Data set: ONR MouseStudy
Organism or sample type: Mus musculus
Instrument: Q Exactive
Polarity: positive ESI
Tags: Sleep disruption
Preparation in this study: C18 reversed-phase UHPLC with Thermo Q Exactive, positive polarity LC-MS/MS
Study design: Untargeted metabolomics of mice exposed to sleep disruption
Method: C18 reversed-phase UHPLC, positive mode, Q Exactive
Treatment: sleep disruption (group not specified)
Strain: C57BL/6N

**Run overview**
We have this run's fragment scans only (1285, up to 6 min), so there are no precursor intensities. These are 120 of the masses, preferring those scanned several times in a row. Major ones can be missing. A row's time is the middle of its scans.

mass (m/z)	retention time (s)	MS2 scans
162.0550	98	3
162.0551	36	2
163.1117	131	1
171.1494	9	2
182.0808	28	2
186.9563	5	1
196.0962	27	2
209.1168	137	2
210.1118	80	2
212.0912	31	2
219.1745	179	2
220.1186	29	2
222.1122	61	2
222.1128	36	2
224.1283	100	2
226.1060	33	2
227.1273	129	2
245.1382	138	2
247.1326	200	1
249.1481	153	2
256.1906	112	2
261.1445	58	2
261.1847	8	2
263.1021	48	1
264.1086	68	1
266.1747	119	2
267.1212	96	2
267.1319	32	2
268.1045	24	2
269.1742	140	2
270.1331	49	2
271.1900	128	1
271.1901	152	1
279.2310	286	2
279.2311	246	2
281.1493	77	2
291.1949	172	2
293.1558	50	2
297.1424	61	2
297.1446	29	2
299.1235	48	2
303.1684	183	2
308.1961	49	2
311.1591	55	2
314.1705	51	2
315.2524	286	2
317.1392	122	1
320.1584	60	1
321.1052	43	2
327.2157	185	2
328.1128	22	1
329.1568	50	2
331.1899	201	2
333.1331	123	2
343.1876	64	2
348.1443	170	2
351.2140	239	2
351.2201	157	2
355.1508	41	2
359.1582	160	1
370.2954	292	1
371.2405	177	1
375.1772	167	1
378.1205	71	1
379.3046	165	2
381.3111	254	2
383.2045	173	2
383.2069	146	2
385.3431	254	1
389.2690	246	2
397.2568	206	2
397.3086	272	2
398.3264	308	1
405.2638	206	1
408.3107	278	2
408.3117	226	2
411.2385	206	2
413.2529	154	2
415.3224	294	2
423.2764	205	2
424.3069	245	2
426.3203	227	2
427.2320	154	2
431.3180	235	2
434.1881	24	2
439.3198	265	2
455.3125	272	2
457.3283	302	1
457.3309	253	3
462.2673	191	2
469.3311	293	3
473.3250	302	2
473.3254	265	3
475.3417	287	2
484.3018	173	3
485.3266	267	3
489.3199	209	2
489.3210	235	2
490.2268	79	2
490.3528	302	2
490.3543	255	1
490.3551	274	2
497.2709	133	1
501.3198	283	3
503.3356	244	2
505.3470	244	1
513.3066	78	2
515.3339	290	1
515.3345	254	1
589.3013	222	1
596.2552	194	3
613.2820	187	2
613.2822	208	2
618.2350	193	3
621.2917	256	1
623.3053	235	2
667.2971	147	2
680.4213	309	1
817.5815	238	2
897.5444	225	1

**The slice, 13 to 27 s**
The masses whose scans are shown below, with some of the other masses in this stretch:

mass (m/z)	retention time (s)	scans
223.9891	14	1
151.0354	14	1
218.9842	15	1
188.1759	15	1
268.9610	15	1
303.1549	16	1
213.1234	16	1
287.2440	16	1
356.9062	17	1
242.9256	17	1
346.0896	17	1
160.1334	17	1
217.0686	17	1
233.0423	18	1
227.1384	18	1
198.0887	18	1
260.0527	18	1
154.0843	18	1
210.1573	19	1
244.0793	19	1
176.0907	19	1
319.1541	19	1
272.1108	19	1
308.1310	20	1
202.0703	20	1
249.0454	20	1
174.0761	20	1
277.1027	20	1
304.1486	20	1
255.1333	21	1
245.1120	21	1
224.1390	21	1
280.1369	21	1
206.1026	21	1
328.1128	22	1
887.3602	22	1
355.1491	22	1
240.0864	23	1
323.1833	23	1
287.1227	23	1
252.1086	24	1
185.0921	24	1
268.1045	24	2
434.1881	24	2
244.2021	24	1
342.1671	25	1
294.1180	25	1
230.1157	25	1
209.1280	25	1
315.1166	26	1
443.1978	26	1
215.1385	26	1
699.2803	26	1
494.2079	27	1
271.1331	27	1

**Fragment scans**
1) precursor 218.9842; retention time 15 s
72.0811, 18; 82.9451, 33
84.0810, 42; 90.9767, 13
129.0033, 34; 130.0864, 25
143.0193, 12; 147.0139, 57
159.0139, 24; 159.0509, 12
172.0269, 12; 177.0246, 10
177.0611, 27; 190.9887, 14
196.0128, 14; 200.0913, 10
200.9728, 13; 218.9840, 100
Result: Ion formula probably C7H4N2NaO3S+. This spectrum alone may not be enough to confirm it. Much of the strong signal is not assigned to this ion.

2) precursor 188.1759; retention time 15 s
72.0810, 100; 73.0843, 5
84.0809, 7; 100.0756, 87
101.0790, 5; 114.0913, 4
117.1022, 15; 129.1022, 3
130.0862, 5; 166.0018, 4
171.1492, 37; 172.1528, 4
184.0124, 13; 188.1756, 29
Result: N1-Acetylspermidine, C9H21N3O, [M+H]+, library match (level 2). SMILES CC(=O)NCCCNCCCCN Isomers are not excluded. Class: Organic acids and derivatives / Carboximidic acids and derivatives.
Peak formulas, by exact mass:
  72.0810 C4H10N+ from *CCCCN
  84.0809 C5H10N+
  100.0756 C5H10NO+ from *CCCNC(C)=O
  114.0913 C6H12NO+ (C3H10N2 lost)
  117.1022 C5H13N2O+ from *NCCCNC(C)=O
  129.1022 C6H13N2O+ from *CNCCCNC(C)=O
  171.1492 C9H19N2O+ (NH3 lost)
  188.1756 C9H22N3O+ (precursor)

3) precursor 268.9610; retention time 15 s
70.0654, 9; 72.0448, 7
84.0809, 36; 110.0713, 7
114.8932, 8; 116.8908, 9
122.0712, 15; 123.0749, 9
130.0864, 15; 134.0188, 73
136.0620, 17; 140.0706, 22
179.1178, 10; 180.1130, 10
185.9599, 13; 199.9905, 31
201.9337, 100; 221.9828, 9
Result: Unassigned.

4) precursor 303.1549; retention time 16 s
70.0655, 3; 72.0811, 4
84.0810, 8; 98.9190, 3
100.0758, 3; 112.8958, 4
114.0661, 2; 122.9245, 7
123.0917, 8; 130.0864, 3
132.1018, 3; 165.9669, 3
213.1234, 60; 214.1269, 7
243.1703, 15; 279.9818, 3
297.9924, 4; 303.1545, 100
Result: Ion formula probably C13H23N2O6+. This scan alone may not settle the call.
Peak formulas, by exact mass:
  70.0655 C4H8N+
  72.0811 C4H10N+
  84.0810 C5H10N+
  100.0758 C5H10NO+
  123.0917 C7H11N2+
  130.0864 C6H12NO2+
  132.1018 C6H14NO2+
  213.1234 C10H17N2O3+ (C3H6O3 lost)
  303.1545 C13H23N2O6+ (precursor)

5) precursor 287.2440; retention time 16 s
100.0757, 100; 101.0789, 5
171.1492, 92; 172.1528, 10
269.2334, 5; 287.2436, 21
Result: Likely N1,N12-Diacetylspermine, CC(=O)NCCCNCCCCNCCCNC(C)=O (C14H30N4O2, [M+H]+). Class: Carboximidic acids and derivatives.
Ranked candidates for C14H30N4O2 [M+H]+:
  N1,N12-Diacetylspermine, CC(=O)NCCCNCCCCNCCCNC(C)=O: 0.73
  other: 0.27
Peak formulas, by exact mass:
  100.0757 C5H10NO+ from *CCCNC(C)=O
  171.1492 C9H19N2O+ from *CCCCNCCCNC(C)=O
  269.2334 C14H29N4O+ (H2O lost)
  287.2436 C14H31N4O2+ (precursor)

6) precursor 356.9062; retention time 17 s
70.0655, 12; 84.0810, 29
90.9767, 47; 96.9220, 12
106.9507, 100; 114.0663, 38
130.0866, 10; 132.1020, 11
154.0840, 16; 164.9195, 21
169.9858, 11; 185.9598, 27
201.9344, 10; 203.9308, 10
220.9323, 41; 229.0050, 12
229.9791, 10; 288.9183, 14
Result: Low-mass fragments fit 130.0866 C6H12NO2+, 84.0810 C5H10N+, 70.0655 C4H8N+.

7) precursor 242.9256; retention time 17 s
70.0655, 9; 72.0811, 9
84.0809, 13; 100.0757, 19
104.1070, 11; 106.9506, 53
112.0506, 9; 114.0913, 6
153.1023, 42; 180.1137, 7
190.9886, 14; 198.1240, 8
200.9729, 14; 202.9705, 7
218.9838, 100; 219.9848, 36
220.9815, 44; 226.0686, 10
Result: No confident match or formula.

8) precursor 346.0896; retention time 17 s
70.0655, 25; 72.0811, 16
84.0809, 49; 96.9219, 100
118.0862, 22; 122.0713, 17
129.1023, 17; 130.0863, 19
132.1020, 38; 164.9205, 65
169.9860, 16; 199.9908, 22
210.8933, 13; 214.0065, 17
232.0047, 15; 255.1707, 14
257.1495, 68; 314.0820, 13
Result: Low-mass fragments fit 118.0862 C5H12NO2+, 84.0809 C5H10N+, 72.0811 C4H10N+, 70.0655 C4H8N+.

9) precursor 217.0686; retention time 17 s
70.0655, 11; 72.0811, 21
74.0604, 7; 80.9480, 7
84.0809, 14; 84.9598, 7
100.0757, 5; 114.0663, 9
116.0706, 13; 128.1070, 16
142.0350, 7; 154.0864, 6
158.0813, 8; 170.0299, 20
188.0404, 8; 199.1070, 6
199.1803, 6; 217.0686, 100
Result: Low-mass fragments fit 74.0604 C3H8NO+, 70.0655 C4H8N+.

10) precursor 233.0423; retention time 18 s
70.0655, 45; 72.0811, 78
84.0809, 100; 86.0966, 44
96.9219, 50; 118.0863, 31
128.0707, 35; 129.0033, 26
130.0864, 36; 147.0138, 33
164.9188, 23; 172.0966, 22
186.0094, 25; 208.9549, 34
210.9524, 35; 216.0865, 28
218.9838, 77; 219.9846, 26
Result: Low-mass fragments fit 84.0809 C5H10N+, 72.0811 C4H10N+, 70.0655 C4H8N+.

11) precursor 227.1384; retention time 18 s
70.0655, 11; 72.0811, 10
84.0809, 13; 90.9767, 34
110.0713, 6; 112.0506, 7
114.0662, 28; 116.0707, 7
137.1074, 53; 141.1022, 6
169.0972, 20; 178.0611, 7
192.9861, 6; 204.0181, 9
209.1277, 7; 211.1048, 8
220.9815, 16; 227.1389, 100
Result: Ion formula C11H19N2O3+; adduct and structure open. This scan alone may not settle the call.

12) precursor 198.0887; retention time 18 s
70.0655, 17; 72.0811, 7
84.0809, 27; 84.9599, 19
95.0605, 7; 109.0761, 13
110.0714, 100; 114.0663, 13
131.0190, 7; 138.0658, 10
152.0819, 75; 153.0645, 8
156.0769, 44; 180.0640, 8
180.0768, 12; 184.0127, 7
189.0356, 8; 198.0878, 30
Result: Ion formula probably C8H17KNO2+. This ion alone may not settle the call.

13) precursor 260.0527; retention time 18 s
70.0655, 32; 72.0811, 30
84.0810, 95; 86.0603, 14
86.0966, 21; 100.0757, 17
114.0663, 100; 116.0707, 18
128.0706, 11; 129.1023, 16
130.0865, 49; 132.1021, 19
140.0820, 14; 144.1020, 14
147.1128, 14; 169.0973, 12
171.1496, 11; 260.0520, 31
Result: Ion formula probably C6H15NO8P+. This spectrum alone may not be enough to confirm it.
Ranked candidates for C6H14NO8P [M+H]+:
  glycero-3-phosphoserine, NC(COP(=O)(O)OCC(O)CO)C(=O)O: 0.39
  other: 0.61
Peak formulas, by exact mass:
  70.0655 C4H8N+
  72.0811 C4H10N+
  84.0810 C5H10N+
  86.0603 C4H8NO+
  86.0966 C5H12N+
  100.0757 C5H10NO+
  128.0706 C6H10NO2+
  130.0865 C6H12NO2+
  260.0520 C6H15NO8P+ (precursor)

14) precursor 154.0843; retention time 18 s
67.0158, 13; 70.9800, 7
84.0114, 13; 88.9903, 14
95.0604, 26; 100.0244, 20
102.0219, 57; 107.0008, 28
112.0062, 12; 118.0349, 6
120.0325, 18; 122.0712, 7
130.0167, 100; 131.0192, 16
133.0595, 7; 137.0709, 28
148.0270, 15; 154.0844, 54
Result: Ion formula probably C6H13NNaO2+. This spectrum alone may not be enough to confirm it. Much of the strong signal is not assigned to this ion.

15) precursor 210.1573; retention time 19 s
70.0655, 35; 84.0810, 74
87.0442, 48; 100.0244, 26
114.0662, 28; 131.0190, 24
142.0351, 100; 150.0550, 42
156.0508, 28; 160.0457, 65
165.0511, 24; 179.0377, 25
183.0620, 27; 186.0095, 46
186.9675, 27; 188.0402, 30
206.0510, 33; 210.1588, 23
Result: Comes out with scan 2, and together they fit one molecule, C9H21N3O, as [M+H]+ there and [M+Na]+ here. The ion is then C9H21N3NaO+.

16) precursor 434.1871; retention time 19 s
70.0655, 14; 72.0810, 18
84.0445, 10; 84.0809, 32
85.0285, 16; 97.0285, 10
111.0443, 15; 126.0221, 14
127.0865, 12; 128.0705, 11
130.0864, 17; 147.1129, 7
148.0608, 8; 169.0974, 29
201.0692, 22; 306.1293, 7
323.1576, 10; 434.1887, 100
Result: Likely formula C17H31N5O4S2 ([M+H]+, ion C17H32N5O4S2+). This scan alone may not settle the call.
Peak formulas, by exact mass:
  70.0655 C4H8N+
  72.0810 C4H10N+
  84.0445 C4H6NO+
  84.0809 C5H10N+
  85.0285 C4H5O2+
  97.0285 C5H5O2+
  111.0443 C6H7O2+
  126.0221 C2H8NO3S+
  127.0865 C6H11N2O+
  128.0705 C6H10NO2+
  130.0864 C6H12NO2+
  147.1129 C6H15N2O2+
  169.0974 C8H13N2O2+
  306.1293 C12H24N3O2S2+
  323.1576 C12H27N4O2S2+
  434.1887 C17H32N5O4S2+ (precursor)

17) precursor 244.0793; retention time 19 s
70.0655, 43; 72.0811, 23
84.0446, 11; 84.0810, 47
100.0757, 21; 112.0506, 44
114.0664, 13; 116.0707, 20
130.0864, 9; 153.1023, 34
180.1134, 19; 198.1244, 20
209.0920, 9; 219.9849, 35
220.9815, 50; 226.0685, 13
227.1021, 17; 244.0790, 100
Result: Ion formula probably C8H15NNaO6+.

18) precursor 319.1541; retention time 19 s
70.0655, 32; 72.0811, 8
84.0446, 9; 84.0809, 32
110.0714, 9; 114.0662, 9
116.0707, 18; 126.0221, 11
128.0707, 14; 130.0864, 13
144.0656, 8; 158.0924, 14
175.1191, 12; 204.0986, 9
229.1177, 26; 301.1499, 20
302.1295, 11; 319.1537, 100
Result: Low-mass fragments fit 144.0656 C6H10NO3+, 116.0707 C5H10NO2+, 84.0809 C5H10N+, 84.0446 C4H6NO+, 72.0811 C4H10N+, 70.0655 C4H8N+.

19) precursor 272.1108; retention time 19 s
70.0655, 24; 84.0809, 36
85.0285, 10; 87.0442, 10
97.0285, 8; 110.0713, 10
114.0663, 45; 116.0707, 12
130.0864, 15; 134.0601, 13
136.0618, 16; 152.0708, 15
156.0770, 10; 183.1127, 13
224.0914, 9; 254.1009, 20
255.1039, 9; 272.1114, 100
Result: Ion formula C10H19NNaO6+; adduct and structure open. This ion alone may not settle the call.
Peak formulas, by exact mass:
  70.0655 C4H8N+
  84.0809 C5H10N+
  85.0285 C4H5O2+
  87.0442 C4H7O2+
  97.0285 C5H5O2+
  130.0864 C6H12NO2+
  134.0601 C8H8NO+
  152.0708 C8H10NO2+
  254.1009 C10H17NNaO5+ (H2O lost)
  272.1114 C10H19NNaO6+ (precursor)

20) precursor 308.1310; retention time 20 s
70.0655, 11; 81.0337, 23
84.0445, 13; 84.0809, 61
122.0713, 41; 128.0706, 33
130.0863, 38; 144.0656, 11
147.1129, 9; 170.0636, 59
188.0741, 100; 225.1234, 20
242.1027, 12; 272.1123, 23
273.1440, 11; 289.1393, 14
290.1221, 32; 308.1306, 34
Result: Tentative formulas, best first: C16H22NO3S+, score 0.43. Precursor loses H2O to 290.1221. Low-mass fragments fit 144.0656 C6H10NO3+, 84.0809 C5H10N+, 84.0445 C4H6NO+, 70.0655 C4H8N+.

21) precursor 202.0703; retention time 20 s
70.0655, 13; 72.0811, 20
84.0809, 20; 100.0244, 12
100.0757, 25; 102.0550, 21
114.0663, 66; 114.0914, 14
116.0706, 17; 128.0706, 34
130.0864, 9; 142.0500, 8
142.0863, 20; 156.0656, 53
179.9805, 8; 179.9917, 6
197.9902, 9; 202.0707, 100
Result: Likely formula C8H11NO5 ([M+H]+, ion C8H12NO5+). Class: Carboxylic acids and derivatives.
Peak formulas, by exact mass:
  70.0655 C4H8N+
  72.0811 C4H10N+
  84.0809 C5H10N+
  100.0757 C5H10NO+
  102.0550 C4H8NO2+
  114.0914 C6H12NO+ (C2O4 lost)
  128.0706 C6H10NO2+ (C2H2O3 lost)
  130.0864 C6H12NO2+ (C2O3 lost)
  142.0500 C6H8NO3+ (C2H4O2 lost)
  156.0656 C7H10NO3+ (CH2O2 lost)
  202.0707 C8H12NO5+ (precursor)

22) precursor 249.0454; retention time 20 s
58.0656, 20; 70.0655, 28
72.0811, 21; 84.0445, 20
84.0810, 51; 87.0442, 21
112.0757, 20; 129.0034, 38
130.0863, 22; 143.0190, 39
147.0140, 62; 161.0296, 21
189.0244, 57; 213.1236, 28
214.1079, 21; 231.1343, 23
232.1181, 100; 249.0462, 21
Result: Precursor loses C2H4O2 to 189.0244.

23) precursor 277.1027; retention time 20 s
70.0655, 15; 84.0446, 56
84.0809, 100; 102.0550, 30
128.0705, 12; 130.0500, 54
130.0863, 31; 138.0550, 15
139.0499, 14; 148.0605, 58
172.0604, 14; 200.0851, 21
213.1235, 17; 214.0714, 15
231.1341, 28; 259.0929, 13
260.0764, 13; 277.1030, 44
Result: [M+H]+ of C10H16N2O7; best candidate, uncertain: .gamma.-Glutamyl-L-glutamic Acid, NC(CCC(=O)NC(CCC(=O)O)C(=O)O)C(=O)O. Class: Carboxylic acids and derivatives.
Ranked candidates for C10H16N2O7 [M+H]+:
  .gamma.-Glutamyl-L-glutamic Acid, NC(CCC(=O)NC(CCC(=O)O)C(=O)O)C(=O)O: 0.52
  Glu-glu, NC(CCC(=O)O)C(=O)NC(CCC(=O)O)C(=O)O: 0.09
  other: 0.39
Peak formulas, by exact mass:
  70.0655 C4H8N+
  84.0446 C4H6NO+
  84.0809 C5H10N+
  102.0550 C4H8NO2+
  128.0705 C6H10NO2+
  130.0500 C5H8NO3+
  130.0863 C6H12NO2+
  138.0550 C7H8NO2+
  139.0499 C6H7N2O2+
  148.0605 C5H10NO4+
  172.0604 C7H10NO4+
  214.0714 C9H12NO5+ (CH5NO2 lost)
  259.0929 C10H15N2O6+ (H2O lost)
  260.0764 C10H14NO7+ (NH3 lost)
  277.1030 C10H17N2O7+ (precursor)

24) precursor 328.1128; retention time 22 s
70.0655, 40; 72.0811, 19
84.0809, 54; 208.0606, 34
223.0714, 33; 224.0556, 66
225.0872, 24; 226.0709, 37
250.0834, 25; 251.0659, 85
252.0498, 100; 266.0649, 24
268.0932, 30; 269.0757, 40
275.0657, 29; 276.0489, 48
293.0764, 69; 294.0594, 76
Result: Likely metal adduct ion.

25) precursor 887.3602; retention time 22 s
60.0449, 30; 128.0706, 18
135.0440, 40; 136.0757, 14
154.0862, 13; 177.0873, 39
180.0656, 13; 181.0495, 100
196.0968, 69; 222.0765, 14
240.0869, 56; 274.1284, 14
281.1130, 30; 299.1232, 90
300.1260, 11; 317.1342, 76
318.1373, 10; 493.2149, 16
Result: Low-mass fragments fit 60.0449 C2H6NO+.

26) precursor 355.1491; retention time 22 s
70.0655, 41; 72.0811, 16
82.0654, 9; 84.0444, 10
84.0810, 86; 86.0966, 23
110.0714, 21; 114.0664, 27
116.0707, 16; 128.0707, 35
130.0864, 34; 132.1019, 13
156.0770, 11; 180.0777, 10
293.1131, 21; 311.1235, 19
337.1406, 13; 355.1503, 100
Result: Ion formula probably C16H23N2O7+. This ion alone may not settle the call.
Peak formulas, by exact mass:
  70.0655 C4H8N+
  72.0811 C4H10N+
  82.0654 C5H8N+
  84.0444 C4H6NO+
  84.0810 C5H10N+
  86.0966 C5H12N+
  116.0707 C5H10NO2+
  128.0707 C6H10NO2+
  130.0864 C6H12NO2+
  132.1019 C6H14NO2+
  180.0777 C10H12O3+•
  293.1131 C14H17N2O5+ (C2H6O2 lost)
  311.1235 C14H19N2O6+ (C2H4O lost)
  337.1406 C16H21N2O6+ (H2O lost)
  355.1503 C16H23N2O7+ (precursor)

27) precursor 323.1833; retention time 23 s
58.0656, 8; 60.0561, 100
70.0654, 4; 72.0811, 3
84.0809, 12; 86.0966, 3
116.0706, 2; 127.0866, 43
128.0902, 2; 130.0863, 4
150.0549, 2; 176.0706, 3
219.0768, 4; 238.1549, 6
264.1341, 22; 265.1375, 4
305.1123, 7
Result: Ion formula probably C14H23N6O3+.
Peak formulas, by exact mass:
  58.0656 C3H8N+
  84.0809 C5H10N+
  127.0866 C6H11N2O+
  238.1549 C12H20N3O2+ (C2H3N3O lost)
  264.1341 C13H18N3O3+ (CH5N3 lost)

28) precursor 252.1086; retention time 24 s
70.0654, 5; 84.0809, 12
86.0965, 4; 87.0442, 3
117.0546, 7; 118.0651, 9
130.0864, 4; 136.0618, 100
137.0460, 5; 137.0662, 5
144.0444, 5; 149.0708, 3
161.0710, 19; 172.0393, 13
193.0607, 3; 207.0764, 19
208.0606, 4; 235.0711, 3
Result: Ion formula probably C9H18NO7+. This scan alone may not settle the call.

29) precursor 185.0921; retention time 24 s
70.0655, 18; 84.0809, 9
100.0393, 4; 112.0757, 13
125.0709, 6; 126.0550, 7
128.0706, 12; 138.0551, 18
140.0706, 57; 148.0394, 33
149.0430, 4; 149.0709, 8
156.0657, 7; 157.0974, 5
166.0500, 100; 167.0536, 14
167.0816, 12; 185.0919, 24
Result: Ion formula C8H13N2O3+; adduct and structure open.

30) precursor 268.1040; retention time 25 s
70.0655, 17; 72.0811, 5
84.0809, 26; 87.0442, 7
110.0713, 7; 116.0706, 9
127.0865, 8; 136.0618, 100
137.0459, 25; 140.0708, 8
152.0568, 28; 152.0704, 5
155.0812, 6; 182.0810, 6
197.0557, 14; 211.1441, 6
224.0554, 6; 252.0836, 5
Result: [M+H]+ of C10H13N5O4; best candidate, uncertain: Adenosine, Nc1ncnc2c1ncn2C1OC(CO)C(O)C1O. Class: Purine nucleosides.
Ranked candidates for C10H13N5O4 [M+H]+:
  Adenosine, Nc1ncnc2c1ncn2C1OC(CO)C(O)C1O: 0.67
  other: 0.33
Peak formulas, by exact mass:
  70.0655 C4H8N+
  72.0811 C4H10N+
  84.0809 C5H10N+
  87.0442 C4H7O2+
  110.0713 C5H8N3+
  116.0706 C5H10NO2+
  127.0865 C6H11N2O+
  136.0618 C5H6N5+
  137.0459 C5H5N4O+
  140.0708 C7H10NO2+
  152.0568 C5H6N5O+
  152.0704 C8H10NO2+
  155.0812 C7H11N2O2+
  197.0557 C8H9N2O4+ (C2H5N3 lost)

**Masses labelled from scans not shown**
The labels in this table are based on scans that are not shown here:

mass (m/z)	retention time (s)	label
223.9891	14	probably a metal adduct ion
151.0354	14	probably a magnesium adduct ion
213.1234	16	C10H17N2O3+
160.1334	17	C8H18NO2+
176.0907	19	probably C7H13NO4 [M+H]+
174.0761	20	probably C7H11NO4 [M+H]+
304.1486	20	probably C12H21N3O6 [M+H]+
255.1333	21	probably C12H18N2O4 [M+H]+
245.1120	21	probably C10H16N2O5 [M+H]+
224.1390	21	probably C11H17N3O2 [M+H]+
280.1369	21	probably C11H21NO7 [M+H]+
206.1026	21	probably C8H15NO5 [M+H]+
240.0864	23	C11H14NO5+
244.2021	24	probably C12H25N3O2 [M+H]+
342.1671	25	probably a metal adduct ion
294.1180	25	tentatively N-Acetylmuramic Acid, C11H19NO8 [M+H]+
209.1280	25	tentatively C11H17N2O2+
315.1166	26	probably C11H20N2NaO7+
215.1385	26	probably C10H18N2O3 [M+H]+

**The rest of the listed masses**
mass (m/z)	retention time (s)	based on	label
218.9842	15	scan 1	tentatively C7H4N2NaO3S+ (the spectrum may be mixed)
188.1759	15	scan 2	putatively N1-Acetylspermidine, C9H21N3O [M+H]+
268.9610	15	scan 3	no label
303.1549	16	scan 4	tentatively C13H23N2O6+
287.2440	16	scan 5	likely N1,N12-Diacetylspermine, C14H30N4O2 [M+H]+
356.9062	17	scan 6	no label
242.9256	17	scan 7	no label
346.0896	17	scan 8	no label
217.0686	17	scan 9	no label
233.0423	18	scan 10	no label
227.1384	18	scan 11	probably C11H19N2O3+
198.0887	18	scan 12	tentatively C8H17KNO2+
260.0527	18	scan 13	tentatively C6H15NO8P+
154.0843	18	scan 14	tentatively C6H13NNaO2+ (the spectrum may be mixed)
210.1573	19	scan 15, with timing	probably [M+Na]+ of the molecule that gives 188.1759 (putatively N1-Acetylspermidine)
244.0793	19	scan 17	tentatively C8H15NNaO6+
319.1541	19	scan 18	no label
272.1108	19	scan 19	probably C10H19NNaO6+
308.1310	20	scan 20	no label
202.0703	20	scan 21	probably C8H11NO5 [M+H]+
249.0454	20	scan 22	no label
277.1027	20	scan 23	tentatively .gamma.-Glutamyl-L-glutamic Acid, C10H16N2O7 [M+H]+
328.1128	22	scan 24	probably a metal adduct ion
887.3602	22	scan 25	no label
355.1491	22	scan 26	tentatively C16H23N2O7+
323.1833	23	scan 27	tentatively C14H23N6O3+
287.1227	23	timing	probably [M+H-NH3]+ of the molecule that gives 304.1486 (C12H21N3O6)
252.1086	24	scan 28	tentatively C9H18NO7+
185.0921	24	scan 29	probably C8H13N2O3+
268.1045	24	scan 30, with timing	tentatively Adenosine, C10H13N5O4 [M+H]+, though it may just be [M+2Na-H]+ of the molecule that gives 224.1390 (C11H17N3O2)
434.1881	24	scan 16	probably C17H31N5O4S2 [M+H]+
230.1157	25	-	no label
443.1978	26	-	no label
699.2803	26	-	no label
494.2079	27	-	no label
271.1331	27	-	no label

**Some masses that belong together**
- At 15 s, 2 masses probably come from one molecule, putatively N1-Acetylspermidine (C9H21N3O): 188.1759 [M+H]+ and 210.1573 [M+Na]+.
- At 20 s, 2 masses probably come from one molecule, C12H21N3O6: 304.1486 [M+H]+ and 287.1227 [M+H-NH3]+.